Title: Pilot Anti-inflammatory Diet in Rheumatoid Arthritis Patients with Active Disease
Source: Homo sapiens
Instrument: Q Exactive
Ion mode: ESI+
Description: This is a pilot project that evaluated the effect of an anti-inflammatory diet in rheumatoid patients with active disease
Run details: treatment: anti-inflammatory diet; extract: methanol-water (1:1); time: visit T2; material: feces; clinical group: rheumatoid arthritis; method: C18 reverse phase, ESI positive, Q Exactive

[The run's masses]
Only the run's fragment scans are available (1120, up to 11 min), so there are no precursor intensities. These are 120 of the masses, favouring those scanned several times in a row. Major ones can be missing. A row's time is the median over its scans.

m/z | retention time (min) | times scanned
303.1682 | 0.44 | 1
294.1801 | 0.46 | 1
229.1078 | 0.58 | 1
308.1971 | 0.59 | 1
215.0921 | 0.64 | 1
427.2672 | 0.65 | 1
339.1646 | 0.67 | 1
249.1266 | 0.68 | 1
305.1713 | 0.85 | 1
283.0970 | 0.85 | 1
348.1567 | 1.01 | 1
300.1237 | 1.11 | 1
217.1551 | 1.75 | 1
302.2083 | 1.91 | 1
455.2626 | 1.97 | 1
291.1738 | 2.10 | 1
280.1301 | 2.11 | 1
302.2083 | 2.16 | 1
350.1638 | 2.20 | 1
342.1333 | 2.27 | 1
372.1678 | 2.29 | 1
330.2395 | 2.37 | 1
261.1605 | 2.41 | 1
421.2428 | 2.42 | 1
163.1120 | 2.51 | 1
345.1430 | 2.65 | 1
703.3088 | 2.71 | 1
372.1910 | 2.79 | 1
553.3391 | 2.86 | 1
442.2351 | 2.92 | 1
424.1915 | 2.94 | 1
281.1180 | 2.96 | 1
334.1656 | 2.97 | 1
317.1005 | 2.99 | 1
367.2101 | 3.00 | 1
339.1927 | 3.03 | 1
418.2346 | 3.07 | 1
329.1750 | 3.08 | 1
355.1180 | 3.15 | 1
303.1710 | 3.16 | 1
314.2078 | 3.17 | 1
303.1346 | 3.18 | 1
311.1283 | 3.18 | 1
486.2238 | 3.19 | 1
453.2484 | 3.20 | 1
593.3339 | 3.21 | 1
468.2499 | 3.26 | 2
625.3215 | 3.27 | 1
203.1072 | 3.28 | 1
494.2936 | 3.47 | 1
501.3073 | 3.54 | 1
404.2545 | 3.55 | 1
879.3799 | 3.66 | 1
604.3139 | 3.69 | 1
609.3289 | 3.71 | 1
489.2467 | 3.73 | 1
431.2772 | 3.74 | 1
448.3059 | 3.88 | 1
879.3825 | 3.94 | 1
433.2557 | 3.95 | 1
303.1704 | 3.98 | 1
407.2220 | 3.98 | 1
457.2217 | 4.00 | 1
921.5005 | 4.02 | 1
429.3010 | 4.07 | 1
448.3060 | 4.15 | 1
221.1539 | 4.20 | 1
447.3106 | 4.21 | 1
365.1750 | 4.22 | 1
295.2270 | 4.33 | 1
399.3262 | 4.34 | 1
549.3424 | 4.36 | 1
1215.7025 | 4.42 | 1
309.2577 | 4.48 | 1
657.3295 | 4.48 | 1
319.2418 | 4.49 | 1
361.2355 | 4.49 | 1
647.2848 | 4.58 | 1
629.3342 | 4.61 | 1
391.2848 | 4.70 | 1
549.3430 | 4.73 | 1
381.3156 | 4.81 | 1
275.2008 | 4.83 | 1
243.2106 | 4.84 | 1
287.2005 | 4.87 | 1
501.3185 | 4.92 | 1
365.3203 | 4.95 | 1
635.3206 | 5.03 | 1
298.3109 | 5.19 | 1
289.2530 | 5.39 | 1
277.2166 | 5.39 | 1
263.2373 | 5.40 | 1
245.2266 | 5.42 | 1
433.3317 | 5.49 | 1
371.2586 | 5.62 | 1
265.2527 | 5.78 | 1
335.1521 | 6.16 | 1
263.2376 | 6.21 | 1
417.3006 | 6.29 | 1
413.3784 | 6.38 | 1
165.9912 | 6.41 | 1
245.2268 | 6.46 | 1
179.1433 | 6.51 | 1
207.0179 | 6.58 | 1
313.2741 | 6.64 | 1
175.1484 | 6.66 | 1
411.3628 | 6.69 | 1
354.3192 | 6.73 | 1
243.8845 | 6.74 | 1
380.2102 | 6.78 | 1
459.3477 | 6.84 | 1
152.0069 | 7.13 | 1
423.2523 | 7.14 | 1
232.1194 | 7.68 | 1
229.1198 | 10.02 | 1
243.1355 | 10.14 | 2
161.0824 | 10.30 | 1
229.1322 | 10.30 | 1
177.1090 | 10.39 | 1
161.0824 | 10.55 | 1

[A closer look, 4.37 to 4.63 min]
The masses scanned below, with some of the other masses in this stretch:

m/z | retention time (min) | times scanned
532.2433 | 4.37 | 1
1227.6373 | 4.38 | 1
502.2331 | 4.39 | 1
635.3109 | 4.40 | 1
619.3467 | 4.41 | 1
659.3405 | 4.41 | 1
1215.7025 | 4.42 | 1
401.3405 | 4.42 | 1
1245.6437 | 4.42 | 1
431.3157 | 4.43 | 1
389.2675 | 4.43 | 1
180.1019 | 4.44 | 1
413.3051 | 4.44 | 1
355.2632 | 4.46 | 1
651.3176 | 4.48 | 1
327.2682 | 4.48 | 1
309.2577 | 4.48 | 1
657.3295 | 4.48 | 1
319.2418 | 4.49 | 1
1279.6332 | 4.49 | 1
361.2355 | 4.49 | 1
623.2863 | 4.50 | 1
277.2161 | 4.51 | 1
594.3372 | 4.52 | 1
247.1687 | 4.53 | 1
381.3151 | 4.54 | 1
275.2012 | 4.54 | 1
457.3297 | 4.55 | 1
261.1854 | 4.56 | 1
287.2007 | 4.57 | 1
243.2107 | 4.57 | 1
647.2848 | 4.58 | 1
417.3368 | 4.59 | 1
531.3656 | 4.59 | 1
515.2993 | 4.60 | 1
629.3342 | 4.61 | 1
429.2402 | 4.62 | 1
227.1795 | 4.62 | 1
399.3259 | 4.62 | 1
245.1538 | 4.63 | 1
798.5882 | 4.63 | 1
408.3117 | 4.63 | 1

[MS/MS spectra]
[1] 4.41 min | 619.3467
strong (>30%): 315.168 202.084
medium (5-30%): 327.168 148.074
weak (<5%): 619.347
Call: Likely Stercobilinogen, CCC1C(=O)NC(Cc2[nH]c(Cc3[nH]c(CC4NC(=O)C(C)C4CC)c(C)c3CCC(=O)O)c(CCC(=O)O)c2C)C1C (C33H48N4O6, [M+Na]+). Confidence 0.77.
Possible structures for C33H48N4O6 [M+Na]+ (probability): Stercobilinogen, CCC1C(=O)NC(Cc2[nH]c(Cc3[nH]c(CC4NC(=O)C(C)C4CC)c(C)c3CCC(=O)O)c(CCC(=O)O)c2C)C1C: 0.77; other: 0.23

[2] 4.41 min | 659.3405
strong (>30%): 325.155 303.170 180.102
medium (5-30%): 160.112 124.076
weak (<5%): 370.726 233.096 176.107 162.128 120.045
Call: By mass alone: 160.112 C11H14N+, 124.076 C7H10NO+.

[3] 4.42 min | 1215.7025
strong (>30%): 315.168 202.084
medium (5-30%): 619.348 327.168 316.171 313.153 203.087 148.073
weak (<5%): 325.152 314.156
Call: Elutes with scan 1, and the two masses fit one molecule, C33H48N4O6, as [M+Na]+ there and [2M+Na]+ here. That would make the ion C66H96N8NaO12+.

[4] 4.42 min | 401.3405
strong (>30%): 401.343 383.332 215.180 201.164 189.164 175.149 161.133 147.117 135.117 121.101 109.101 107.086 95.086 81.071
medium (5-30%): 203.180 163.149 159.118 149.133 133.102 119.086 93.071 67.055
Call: The ion is C27H45O2+. Confidence 0.98. Class: Steroids and steroid derivatives.
Possible structures for C27H48O4 [M+H-2H2O]+ (probability): CC(CCCC(CO)CO)C1CCC2C3C(O)CC4CC(O)CCC4(C)C3CCC12C: 0.10; other: 0.90

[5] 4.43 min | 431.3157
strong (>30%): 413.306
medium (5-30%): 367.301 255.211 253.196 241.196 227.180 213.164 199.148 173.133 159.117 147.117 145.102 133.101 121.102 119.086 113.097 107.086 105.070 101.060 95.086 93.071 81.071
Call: The ion is C27H43O4+. Confidence 1.00. Class: Steroids and steroid derivatives.

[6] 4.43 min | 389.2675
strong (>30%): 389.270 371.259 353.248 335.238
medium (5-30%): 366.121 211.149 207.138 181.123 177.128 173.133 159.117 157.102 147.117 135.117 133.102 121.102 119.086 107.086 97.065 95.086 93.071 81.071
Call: The ion is C24H37O4+. Confidence 1.00.

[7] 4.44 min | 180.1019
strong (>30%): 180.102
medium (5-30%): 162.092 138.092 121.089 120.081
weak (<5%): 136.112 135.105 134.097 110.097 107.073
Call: The ion is C10H14NO2+. Confidence 0.99.

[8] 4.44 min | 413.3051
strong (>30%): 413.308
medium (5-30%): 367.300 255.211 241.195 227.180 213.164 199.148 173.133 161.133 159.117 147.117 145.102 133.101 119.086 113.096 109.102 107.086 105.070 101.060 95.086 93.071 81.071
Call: The ion is C27H41O3+. Confidence 1.00.

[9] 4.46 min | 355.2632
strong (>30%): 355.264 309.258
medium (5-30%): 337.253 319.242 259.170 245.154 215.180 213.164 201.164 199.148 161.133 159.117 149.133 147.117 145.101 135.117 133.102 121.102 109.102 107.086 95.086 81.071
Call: The ion is C24H35O2+. Confidence 1.00.

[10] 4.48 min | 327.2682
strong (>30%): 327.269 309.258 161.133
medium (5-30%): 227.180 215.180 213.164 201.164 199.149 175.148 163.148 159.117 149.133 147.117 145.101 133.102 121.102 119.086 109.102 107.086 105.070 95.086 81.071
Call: The ion is C23H35O+. Confidence 1.00. Class: Steroids and steroid derivatives.

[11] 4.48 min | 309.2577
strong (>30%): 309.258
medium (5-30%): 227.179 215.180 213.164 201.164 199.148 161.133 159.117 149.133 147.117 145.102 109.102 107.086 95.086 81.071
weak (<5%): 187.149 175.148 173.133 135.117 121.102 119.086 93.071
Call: The ion is C23H33+. This ion alone may not settle the call. Confidence 0.98.

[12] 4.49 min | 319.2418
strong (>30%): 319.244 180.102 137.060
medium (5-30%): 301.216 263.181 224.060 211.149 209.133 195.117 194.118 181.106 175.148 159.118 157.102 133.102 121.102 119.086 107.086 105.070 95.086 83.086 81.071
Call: Tentative composition C24H31+. This ion alone may not settle the call. Confidence 0.71.

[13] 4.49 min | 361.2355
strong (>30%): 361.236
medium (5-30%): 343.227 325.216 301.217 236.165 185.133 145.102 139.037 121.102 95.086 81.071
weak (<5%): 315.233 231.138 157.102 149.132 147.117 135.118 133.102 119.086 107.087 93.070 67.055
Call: Ion C20H34NaO4+, likely [M+Na]+ of C20H34O4; structure open. This scan alone may not settle the call. Confidence 0.92.

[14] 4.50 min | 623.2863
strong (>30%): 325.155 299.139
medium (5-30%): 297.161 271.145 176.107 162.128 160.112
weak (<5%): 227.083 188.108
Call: By mass alone: 162.128 C11H16N+, 160.112 C11H14N+.

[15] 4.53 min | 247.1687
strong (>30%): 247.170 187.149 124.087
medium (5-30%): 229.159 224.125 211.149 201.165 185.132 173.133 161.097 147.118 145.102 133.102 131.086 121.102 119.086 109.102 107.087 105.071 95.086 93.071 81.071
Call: The ion is C16H23O2+. Confidence 1.00.

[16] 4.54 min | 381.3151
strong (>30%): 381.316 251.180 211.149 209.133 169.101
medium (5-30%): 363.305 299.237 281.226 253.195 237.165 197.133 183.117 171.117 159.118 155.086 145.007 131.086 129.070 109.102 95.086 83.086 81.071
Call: The ion is C27H41O+. Confidence 1.00. Class: Steroids and steroid derivatives. Possibly formed in the source.

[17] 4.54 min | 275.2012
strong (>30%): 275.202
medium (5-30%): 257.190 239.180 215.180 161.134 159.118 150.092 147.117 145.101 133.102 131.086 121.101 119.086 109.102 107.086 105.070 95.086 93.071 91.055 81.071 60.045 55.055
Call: The ion is C18H27O2+. Confidence 1.00.

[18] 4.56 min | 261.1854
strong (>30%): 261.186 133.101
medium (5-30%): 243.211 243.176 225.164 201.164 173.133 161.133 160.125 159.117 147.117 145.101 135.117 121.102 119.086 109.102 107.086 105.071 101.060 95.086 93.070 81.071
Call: The ion is C17H25O2+. Confidence 1.00.

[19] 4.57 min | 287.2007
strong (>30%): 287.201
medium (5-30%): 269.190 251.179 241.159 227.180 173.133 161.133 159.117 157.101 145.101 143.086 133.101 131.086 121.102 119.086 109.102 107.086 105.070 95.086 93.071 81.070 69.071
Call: The ion is C19H27O2+. Confidence 1.00.

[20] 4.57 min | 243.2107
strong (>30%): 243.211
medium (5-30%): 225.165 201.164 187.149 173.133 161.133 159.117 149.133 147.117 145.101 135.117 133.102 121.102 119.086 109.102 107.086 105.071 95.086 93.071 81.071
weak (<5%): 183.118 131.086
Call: The ion is C18H27+. Confidence 1.00.

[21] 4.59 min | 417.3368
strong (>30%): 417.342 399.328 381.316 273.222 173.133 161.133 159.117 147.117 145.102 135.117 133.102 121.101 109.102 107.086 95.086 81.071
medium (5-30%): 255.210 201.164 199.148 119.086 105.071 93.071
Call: The ion is C27H45O3+. Confidence 1.00.

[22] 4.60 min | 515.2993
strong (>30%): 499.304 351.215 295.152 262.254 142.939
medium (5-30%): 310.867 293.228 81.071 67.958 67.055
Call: By mass alone: 81.071 C6H9+, 67.055 C5H7+.

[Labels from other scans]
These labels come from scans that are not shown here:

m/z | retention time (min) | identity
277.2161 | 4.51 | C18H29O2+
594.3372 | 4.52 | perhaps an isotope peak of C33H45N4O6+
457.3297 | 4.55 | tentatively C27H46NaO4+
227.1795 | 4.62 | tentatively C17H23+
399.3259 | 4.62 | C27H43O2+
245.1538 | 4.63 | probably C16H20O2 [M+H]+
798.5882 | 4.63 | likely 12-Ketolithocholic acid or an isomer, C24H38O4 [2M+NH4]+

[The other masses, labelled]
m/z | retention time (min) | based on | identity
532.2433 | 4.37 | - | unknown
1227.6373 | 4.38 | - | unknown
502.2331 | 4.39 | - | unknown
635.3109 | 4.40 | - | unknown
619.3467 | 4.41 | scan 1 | likely Stercobilinogen, C33H48N4O6 [M+Na]+
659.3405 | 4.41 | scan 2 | unknown
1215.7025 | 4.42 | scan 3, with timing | probably [2M+Na]+ of the molecule that gives 619.3467 (likely Stercobilinogen)
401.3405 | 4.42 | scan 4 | C27H45O2+
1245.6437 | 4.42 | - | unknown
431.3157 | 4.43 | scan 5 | C27H43O4+
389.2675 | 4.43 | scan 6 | C24H37O4+
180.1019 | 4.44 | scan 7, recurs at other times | C10H14NO2+ (perhaps background, or a peak's tail)
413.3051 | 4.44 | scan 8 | C27H41O3+
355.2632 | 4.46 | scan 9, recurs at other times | C24H35O2+ (perhaps background, or a peak's tail)
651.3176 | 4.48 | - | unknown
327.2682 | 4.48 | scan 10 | C23H35O+
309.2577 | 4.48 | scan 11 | probably C23H33+
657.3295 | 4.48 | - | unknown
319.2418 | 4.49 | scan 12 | tentatively C24H31+
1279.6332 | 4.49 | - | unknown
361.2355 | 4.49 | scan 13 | probably C20H34O4 [M+Na]+
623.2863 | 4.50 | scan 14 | unknown
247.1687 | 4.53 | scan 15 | C16H23O2+
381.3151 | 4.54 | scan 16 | C27H41O+
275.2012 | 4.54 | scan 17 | C18H27O2+
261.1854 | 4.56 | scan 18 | C17H25O2+
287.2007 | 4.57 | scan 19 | C19H27O2+
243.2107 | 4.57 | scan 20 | C18H27+
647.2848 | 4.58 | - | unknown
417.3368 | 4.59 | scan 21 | C27H45O3+
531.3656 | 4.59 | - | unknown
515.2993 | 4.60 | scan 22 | unknown
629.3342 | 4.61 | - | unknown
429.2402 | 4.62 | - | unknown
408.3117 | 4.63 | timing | probably [M+NH4]+ of the molecule that gives 798.5882 (likely 12-Ketolithocholic acid or an isomer)

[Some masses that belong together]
- At 4.41 min, 2 masses probably come from one molecule, likely Stercobilinogen (C33H48N4O6): 619.3467 [M+Na]+ and 1215.7025 [2M+Na]+.
- At 4.63 min, 2 masses probably come from one molecule, likely 12-Ketolithocholic acid or an isomer (C24H38O4): 798.5882 [2M+NH4]+ and 408.3117 [M+NH4]+.